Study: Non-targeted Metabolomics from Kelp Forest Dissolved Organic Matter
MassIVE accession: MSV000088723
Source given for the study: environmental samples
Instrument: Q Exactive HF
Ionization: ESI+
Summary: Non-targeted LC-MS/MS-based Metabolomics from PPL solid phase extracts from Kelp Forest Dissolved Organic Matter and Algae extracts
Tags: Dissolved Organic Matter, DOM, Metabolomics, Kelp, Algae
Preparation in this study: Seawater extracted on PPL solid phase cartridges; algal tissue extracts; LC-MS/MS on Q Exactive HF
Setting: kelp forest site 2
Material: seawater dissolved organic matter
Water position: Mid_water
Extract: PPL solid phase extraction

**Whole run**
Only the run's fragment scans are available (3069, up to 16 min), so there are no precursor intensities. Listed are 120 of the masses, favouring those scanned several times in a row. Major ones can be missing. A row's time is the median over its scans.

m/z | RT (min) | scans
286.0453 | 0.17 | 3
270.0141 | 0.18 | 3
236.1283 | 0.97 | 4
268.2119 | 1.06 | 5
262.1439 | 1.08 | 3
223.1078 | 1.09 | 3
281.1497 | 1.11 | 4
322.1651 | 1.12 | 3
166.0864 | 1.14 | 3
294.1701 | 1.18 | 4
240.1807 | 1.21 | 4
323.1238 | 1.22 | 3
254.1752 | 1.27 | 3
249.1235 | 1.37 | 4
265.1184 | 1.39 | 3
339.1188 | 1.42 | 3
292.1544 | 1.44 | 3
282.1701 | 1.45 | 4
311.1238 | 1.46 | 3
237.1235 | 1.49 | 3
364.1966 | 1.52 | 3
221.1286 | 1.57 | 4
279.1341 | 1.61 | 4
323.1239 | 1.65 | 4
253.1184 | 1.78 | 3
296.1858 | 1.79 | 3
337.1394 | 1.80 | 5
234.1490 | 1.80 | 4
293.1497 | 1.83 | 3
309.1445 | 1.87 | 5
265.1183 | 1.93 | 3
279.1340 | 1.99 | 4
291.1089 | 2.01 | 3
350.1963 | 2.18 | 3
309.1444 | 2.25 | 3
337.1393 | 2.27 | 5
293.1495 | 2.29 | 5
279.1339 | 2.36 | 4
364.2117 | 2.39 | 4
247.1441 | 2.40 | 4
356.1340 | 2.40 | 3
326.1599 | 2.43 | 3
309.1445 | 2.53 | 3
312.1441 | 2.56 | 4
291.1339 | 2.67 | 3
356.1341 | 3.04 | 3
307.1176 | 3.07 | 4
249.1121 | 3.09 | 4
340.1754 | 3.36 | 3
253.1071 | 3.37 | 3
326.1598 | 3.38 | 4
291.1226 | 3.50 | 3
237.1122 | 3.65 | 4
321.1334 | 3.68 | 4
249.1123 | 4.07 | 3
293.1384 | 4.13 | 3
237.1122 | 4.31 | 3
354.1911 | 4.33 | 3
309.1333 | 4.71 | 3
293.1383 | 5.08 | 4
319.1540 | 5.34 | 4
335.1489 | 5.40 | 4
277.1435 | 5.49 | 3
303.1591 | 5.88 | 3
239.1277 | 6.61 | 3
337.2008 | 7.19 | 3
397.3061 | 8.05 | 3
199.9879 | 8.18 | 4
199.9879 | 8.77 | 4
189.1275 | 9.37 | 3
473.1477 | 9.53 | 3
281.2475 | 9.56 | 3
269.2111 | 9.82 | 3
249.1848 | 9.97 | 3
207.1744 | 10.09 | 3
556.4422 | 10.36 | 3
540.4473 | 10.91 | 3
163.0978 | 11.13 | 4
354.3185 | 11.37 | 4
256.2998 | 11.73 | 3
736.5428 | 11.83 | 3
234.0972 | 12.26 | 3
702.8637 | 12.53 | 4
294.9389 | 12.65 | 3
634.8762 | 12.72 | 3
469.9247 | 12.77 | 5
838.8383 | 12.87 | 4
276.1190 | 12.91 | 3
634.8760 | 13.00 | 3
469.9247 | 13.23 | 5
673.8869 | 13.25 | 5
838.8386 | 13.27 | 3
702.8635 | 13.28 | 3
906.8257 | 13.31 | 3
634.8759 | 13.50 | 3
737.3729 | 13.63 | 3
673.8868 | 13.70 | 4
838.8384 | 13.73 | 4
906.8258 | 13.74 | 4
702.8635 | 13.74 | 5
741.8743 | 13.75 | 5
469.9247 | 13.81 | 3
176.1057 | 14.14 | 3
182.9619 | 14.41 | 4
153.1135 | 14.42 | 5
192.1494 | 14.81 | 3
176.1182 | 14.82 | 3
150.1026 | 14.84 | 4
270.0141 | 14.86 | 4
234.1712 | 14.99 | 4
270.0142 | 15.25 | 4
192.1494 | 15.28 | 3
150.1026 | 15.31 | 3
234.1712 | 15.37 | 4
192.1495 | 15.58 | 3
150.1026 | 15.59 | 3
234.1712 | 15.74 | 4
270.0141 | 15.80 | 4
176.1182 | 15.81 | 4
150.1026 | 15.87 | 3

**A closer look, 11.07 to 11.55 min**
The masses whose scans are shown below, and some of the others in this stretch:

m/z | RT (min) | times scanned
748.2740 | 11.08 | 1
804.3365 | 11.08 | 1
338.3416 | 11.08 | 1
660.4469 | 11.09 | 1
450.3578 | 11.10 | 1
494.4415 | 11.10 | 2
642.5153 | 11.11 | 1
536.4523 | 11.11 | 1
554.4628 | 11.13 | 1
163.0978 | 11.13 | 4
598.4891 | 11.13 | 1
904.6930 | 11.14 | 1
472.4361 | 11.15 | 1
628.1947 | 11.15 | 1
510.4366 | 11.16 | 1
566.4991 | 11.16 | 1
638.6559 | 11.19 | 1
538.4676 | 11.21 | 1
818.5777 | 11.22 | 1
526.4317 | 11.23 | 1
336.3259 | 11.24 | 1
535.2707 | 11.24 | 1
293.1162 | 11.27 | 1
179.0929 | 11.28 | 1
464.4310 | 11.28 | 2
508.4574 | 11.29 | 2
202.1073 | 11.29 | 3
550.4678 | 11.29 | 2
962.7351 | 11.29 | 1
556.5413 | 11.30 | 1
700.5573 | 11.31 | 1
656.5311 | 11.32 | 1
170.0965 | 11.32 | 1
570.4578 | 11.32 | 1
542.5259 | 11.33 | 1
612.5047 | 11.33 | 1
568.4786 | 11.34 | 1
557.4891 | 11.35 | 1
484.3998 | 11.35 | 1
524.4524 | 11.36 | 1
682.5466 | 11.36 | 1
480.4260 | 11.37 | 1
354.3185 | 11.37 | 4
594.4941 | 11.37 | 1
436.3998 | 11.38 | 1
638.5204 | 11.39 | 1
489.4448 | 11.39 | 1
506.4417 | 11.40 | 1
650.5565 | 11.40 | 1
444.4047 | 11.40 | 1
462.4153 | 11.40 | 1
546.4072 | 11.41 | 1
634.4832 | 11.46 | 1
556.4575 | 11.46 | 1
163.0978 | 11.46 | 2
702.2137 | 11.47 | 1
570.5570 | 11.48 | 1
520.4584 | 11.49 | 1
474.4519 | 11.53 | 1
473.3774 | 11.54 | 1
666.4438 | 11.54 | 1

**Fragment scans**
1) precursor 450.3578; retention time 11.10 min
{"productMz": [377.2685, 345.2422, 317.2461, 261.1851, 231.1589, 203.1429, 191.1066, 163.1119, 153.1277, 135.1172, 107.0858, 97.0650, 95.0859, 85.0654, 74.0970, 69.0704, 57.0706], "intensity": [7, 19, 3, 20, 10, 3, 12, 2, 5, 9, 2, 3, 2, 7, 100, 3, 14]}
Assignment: Ion formula probably C27H48NO4+. (p = 0.83).
Peak assignments: 57.0706 C4H9+; 74.0970 C4H12N+; 85.0654 C5H9O+; 135.1172 C10H15+; 153.1277 C10H17O+; 191.1066 C12H15O2+; 231.1589 C12H23O4+; 261.1851 C17H25O2+ (C10H23NO2 lost)

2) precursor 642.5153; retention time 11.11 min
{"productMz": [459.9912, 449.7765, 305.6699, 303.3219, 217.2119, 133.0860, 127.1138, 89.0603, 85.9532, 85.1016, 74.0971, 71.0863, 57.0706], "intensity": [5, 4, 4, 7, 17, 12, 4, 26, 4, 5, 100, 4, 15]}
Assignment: The ion is C33H72NO10+. (p = 0.99).
Peak assignments: 57.0706 C4H9+; 71.0863 C5H11+; 85.1016 C6H13+; 89.0603 C4H9O2+; 133.0860 C6H13O3+

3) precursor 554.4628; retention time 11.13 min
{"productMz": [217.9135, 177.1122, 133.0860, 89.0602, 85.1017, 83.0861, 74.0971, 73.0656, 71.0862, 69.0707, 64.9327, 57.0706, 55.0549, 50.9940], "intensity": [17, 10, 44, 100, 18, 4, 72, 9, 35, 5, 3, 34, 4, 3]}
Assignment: The ion is C29H64NO8+. (p = 1.00).
Peak assignments: 57.0706 C4H9+; 69.0707 C5H9+; 71.0862 C5H11+; 73.0656 C4H9O+; 83.0861 C6H11+; 85.1017 C6H13+

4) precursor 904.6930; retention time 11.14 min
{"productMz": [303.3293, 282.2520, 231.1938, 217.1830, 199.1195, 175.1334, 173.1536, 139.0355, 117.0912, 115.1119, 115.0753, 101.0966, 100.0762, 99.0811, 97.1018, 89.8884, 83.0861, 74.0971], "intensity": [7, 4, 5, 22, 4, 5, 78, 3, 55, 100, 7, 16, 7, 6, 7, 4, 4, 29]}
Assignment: Ion formula probably C46H98NO15+. (p = 0.66).
Peak assignments: 83.0861 C6H11+; 97.1018 C7H13+; 99.0811 C6H11O+; 101.0966 C6H13O+; 115.0753 C6H11O2+; 115.1119 C7H15O+; 117.0912 C6H13O2+; 173.1536 C10H21O2+; 175.1334 C9H19O3+; 217.1830 C15H23N+•

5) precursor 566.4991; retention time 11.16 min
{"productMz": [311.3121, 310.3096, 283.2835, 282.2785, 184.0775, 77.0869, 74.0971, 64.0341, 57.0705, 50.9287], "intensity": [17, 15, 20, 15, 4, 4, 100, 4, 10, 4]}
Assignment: Fragments with one fitting formula: 74.0971 C4H12N+, 57.0705 C4H9+.

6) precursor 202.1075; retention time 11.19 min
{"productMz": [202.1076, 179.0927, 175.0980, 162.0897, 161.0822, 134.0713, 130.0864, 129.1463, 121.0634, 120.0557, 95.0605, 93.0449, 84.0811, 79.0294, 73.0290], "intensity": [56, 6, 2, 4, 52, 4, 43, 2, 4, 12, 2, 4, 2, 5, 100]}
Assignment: The ion is C9H16NO4+. (p = 0.97). Likely class: Carboxylic acids and derivatives. A better scan would help confirm this.
Peak assignments: 73.0290 C3H5O2+ (C6H11NO2 lost); 130.0864 C6H12NO2+ (C3H4O2 lost); 161.0822 C7H13O4+ (C2H3N lost); 202.1076 C9H16NO4+ precursor

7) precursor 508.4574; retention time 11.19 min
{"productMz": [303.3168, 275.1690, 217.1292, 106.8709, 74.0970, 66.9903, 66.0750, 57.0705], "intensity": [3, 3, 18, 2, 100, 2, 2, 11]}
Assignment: The ion is C28H62NO6+. A better scan would help confirm this. (p = 0.95).
Peak assignments: 57.0705 C4H9+

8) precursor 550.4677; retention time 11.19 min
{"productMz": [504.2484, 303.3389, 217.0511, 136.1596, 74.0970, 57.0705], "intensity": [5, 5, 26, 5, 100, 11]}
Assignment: The ion is C30H64NO7+. A better scan would help confirm this. (p = 0.93).
Peak assignments: 57.0705 C4H9+

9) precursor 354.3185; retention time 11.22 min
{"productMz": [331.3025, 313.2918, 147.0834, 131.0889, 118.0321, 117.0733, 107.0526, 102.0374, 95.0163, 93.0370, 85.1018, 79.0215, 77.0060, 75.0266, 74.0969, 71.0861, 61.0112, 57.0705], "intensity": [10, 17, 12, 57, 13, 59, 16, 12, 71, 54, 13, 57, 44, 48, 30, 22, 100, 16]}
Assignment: Fragments with one fitting formula: 85.1018 C6H13+, 74.0969 C4H12N+, 71.0861 C5H11+, 57.0705 C4H9+.

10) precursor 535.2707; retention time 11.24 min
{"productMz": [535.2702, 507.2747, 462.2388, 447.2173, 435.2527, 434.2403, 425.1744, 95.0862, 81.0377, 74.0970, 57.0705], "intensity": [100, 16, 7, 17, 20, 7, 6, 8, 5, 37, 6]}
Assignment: Fragments with one fitting formula: 95.0862 C7H11+, 74.0970 C4H12N+.

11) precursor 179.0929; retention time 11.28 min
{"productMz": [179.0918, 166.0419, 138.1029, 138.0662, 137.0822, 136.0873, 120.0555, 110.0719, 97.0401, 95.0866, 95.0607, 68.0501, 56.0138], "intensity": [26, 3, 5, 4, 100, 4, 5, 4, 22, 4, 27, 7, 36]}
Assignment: Ion formula probably C8H11N4O+. (p = 0.80).
Peak assignments: 56.0138 C2H2NO+ (C6H9N3 lost); 68.0501 C4H6N+ (C4H5N3O lost); 95.0607 C5H7N2+ (C3H4N2O lost); 97.0401 C4H5N2O+ (C4H6N2 lost); 110.0719 C5H8N3+ (C3H3NO lost); 120.0555 C6H6N3+ (C2H5NO lost); 136.0873 C7H10N3+ (HNCO lost); 137.0822 C6H9N4+ (C2H2O lost); 179.0918 C8H11N4O+ precursor

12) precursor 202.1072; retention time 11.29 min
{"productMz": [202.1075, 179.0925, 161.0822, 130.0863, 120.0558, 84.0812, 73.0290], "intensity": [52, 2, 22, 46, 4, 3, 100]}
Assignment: The ion is C9H16NO4+. A better scan would help confirm this. (p = 0.97).
Peak assignments: 73.0290 C3H5O2+ (C6H11NO2 lost); 130.0863 C6H12NO2+ (C3H4O2 lost); 161.0822 C7H13O4+ (C2H3N lost); 202.1075 C9H16NO4+ precursor

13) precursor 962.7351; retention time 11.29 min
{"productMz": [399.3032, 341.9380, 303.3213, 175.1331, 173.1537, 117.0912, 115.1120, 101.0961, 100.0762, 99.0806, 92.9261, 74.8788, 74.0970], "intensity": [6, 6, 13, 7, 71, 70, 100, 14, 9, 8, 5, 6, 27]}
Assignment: Ion formula probably C49H104NO16+. (p = 0.50).
Peak assignments: 99.0806 C6H11O+; 101.0961 C6H13O+; 115.1120 C7H15O+; 117.0912 C6H13O2+; 173.1537 C10H21O2+; 175.1331 C9H19O3+

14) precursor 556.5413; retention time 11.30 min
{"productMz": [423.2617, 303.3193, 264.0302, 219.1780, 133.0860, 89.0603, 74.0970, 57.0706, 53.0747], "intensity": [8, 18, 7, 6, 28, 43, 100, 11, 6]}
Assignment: Fragments with one fitting formula: 133.0860 C6H13O3+, 89.0603 C4H9O2+, 74.0970 C4H12N+.

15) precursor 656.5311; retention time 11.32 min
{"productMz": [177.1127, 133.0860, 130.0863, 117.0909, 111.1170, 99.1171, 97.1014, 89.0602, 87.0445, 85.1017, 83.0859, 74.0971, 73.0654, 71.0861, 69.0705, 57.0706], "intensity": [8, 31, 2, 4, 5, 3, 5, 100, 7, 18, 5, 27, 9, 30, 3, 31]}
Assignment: The ion is C34H74NO10+. (p = 1.00).
Peak assignments: 57.0706 C4H9+; 71.0861 C5H11+; 73.0654 C4H9O+; 83.0859 C6H11+; 85.1017 C6H13+; 87.0445 C4H7O2+; 97.1014 C7H13+; 111.1170 C8H15+; 117.0909 C6H13O2+

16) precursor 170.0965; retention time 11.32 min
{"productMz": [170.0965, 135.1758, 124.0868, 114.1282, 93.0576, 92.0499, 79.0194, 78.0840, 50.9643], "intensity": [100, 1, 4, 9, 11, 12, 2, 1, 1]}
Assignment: The ion is C12H12N+. A better scan would help confirm this. (p = 0.98).
Peak assignments: 92.0499 C6H6N+ (C6H6 lost); 93.0576 C6H7N+•; 170.0965 C12H12N+ precursor

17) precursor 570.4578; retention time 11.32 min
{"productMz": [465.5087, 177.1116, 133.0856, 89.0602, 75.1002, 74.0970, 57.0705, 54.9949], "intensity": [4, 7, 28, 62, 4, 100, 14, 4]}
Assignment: Ion formula probably C29H64NO9+. (p = 0.83).
Peak assignments: 57.0705 C4H9+; 89.0602 C4H9O2+; 133.0856 C6H13O3+

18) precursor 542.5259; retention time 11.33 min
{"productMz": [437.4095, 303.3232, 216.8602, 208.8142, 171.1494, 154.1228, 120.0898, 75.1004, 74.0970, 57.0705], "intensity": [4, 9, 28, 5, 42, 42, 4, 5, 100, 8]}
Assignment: Fragments with one fitting formula: 171.1494 C9H19N2O+, 154.1228 C9H16NO+, 74.0970 C4H12N+. Candidate ion formulas, none certain: C32H68N3O3+, score 0.19.

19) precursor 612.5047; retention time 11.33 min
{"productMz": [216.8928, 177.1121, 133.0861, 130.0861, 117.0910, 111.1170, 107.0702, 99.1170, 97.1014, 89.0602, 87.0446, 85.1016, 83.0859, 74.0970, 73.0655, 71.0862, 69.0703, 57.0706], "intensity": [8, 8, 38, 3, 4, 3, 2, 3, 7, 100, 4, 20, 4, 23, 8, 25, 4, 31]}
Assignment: The ion is C32H70NO9+. (p = 0.99).
Peak assignments: 57.0706 C4H9+; 71.0862 C5H11+; 73.0655 C4H9O+; 83.0859 C6H11+; 85.1016 C6H13+; 87.0446 C4H7O2+; 97.1014 C7H13+; 117.0910 C6H13O2+

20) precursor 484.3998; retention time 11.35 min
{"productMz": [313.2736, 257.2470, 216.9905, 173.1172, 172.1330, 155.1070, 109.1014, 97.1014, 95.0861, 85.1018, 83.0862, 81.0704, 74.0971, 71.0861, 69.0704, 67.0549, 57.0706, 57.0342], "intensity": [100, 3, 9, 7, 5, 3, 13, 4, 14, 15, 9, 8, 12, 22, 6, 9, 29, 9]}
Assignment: Ion formula probably C28H54NO5+. (p = 0.84).
Peak assignments: 57.0342 C3H5O+; 57.0706 C4H9+; 67.0549 C5H7+; 69.0704 C5H9+; 71.0861 C5H11+; 74.0971 C4H12N+; 81.0704 C6H9+; 83.0862 C6H11+; 85.1018 C6H13+; 95.0861 C7H11+; 97.1014 C7H13+; 109.1014 C8H13+; 172.1330 C9H18NO2+; 173.1172 C9H17O3+

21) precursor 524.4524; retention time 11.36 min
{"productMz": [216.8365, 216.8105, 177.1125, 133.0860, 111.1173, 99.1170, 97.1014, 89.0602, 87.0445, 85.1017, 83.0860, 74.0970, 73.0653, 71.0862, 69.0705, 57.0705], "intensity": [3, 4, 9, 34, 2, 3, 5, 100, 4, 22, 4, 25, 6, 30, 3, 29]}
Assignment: The ion is C28H62NO7+. (p = 0.99).
Peak assignments: 57.0705 C4H9+; 71.0862 C5H11+; 73.0653 C4H9O+; 83.0860 C6H11+; 85.1017 C6H13+; 97.1014 C7H13+

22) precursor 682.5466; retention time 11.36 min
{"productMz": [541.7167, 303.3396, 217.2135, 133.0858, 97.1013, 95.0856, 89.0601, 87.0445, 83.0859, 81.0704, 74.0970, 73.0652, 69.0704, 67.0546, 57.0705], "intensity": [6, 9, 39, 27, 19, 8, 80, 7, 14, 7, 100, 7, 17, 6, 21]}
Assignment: Ion formula probably C36H76NO10+. This ion alone may not settle the call. (p = 0.76).
Peak assignments: 57.0705 C4H9+; 67.0546 C5H7+; 69.0704 C5H9+; 73.0652 C4H9O+; 74.0970 C4H12N+; 81.0704 C6H9+; 83.0859 C6H11+; 87.0445 C4H7O2+; 95.0856 C7H11+; 97.1013 C7H13+

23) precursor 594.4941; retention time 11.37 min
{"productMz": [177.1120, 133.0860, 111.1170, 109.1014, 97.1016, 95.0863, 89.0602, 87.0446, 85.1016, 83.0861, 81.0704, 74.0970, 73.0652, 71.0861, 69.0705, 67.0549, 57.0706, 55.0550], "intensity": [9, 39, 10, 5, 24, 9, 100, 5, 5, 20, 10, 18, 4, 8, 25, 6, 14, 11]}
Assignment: Tentatively CCCCCCCCC=CCCCCCCCCOCCOCCOCCOCCOCCOCCOCCO or a related isomer (C32H64O8, [M+NH4]+). (p = 0.61).
Peak assignments: 55.0550 C4H7+; 57.0706 C4H9+; 67.0549 C5H7+; 69.0705 C5H9+; 71.0861 C5H11+; 73.0652 C4H9O+; 81.0704 C6H9+; 83.0861 C6H11+; 85.1016 C6H13+; 87.0446 C4H7O2+; 95.0863 C7H11+; 97.1016 C7H13+; 109.1014 C8H13+; 111.1170 C8H15+

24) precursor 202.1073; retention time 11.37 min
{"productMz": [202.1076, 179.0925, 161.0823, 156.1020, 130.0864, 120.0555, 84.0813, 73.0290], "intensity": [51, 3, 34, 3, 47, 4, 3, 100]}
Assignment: The ion is C9H16NO4+. A better scan would help confirm this. (p = 0.97).
Peak assignments: 73.0290 C3H5O2+ (C6H11NO2 lost); 130.0864 C6H12NO2+ (C3H4O2 lost); 161.0823 C7H13O4+ (C2H3N lost); 202.1076 C9H16NO4+ precursor

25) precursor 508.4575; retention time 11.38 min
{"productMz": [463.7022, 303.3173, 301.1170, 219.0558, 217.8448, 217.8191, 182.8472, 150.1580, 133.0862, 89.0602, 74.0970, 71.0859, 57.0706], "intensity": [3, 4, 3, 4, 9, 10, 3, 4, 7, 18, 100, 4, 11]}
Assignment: The ion is C28H62NO6+. A better scan would help confirm this. (p = 0.95).
Peak assignments: 57.0706 C4H9+; 71.0859 C5H11+

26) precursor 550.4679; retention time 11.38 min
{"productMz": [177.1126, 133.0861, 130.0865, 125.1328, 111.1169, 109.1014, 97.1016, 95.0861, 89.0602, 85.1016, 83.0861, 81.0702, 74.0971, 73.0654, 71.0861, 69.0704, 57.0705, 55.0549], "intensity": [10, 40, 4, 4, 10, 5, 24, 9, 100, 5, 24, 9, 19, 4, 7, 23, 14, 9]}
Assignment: Tentatively CCCCCCCCC=CCCCCCCCCOCCOCCOCCOCCOCCOCCO or a related isomer (C30H60O7, [M+NH4]+). (p = 0.63).
Peak assignments: 55.0549 C4H7+; 57.0705 C4H9+; 69.0704 C5H9+; 71.0861 C5H11+; 81.0702 C6H9+; 83.0861 C6H11+; 85.1016 C6H13+; 95.0861 C7H11+; 97.1016 C7H13+; 109.1014 C8H13+; 111.1169 C8H15+

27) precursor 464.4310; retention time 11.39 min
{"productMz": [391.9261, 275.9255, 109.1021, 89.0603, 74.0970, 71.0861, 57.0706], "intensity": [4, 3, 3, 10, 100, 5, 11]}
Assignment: Fragments with one fitting formula: 89.0603 C4H9O2+, 74.0970 C4H12N+.

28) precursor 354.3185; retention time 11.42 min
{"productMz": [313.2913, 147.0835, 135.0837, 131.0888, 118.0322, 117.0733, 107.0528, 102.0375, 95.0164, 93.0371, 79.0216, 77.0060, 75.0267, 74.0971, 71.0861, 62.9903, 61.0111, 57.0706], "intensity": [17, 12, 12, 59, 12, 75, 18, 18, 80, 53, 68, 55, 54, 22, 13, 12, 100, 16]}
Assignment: Fragments with one fitting formula: 71.0861 C5H11+.

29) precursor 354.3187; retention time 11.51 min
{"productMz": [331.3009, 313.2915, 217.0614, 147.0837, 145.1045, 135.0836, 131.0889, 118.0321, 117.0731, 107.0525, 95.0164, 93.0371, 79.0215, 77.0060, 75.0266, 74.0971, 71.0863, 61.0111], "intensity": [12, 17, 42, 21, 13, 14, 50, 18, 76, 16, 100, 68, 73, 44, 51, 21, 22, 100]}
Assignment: Fragments with one fitting formula: 74.0971 C4H12N+.

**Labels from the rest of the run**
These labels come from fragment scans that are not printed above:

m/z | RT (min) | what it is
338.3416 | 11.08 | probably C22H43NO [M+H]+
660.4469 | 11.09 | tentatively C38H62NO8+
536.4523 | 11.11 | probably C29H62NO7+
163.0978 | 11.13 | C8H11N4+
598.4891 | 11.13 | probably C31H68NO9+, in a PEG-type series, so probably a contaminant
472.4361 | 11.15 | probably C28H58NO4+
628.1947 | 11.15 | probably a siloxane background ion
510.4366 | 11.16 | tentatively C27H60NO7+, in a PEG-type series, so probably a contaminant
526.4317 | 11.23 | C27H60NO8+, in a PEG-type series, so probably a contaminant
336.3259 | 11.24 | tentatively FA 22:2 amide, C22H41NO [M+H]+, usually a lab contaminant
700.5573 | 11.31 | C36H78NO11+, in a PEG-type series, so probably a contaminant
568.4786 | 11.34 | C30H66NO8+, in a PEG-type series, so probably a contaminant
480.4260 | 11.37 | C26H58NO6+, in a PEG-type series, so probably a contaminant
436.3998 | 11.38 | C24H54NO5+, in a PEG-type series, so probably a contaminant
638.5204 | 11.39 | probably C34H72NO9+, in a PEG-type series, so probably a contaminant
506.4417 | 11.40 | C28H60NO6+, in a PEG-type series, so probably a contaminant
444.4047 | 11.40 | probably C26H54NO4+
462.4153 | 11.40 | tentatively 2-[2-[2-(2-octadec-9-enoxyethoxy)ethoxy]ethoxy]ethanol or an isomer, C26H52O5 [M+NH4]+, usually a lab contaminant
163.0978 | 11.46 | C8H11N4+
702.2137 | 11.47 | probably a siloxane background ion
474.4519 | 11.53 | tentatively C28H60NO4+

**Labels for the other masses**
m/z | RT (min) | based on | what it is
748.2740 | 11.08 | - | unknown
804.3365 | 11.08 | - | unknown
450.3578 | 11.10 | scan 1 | tentatively C27H48NO4+
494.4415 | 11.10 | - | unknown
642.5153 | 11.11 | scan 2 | C33H72NO10+, in a PEG-type series, so probably a contaminant
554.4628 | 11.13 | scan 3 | C29H64NO8+, in a PEG-type series, so probably a contaminant
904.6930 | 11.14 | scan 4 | tentatively C46H98NO15+
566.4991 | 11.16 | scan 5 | unknown
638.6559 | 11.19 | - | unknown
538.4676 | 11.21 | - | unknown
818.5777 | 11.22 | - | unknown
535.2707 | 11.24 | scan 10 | unknown
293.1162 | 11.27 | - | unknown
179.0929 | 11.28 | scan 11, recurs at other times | tentatively C8H11N4O+ (perhaps background, or a peak's tail)
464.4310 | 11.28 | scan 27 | unknown
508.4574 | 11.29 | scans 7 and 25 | probably C28H62NO6+
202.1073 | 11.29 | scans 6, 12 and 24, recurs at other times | probably C9H16NO4+ (perhaps background, or a peak's tail)
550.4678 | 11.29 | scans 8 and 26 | tentatively CCCCCCCCC=CCCCCCCCCOCCOCCOCCOCCOCCOCCO or an isomer, C30H60O7 [M+NH4]+, usually a lab contaminant
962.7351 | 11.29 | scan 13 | tentatively C49H104NO16+
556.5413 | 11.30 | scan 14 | unknown
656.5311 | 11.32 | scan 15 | C34H74NO10+, in a PEG-type series, so probably a contaminant
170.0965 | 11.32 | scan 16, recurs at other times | probably C12H12N+ (perhaps background, or a peak's tail)
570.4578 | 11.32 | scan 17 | tentatively C29H64NO9+, in a PEG-type series, so probably a contaminant
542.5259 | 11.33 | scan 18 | unknown
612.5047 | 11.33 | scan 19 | C32H70NO9+, in a PEG-type series, so probably a contaminant
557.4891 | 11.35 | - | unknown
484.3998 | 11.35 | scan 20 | tentatively C28H54NO5+
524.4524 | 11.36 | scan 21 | C28H62NO7+, in a PEG-type series, so probably a contaminant
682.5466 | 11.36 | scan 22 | tentatively C36H76NO10+, in a PEG-type series, so probably a contaminant
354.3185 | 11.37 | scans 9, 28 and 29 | unknown
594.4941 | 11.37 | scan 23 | tentatively CCCCCCCCC=CCCCCCCCCOCCOCCOCCOCCOCCOCCOCCO or an isomer, C32H64O8 [M+NH4]+, usually a lab contaminant
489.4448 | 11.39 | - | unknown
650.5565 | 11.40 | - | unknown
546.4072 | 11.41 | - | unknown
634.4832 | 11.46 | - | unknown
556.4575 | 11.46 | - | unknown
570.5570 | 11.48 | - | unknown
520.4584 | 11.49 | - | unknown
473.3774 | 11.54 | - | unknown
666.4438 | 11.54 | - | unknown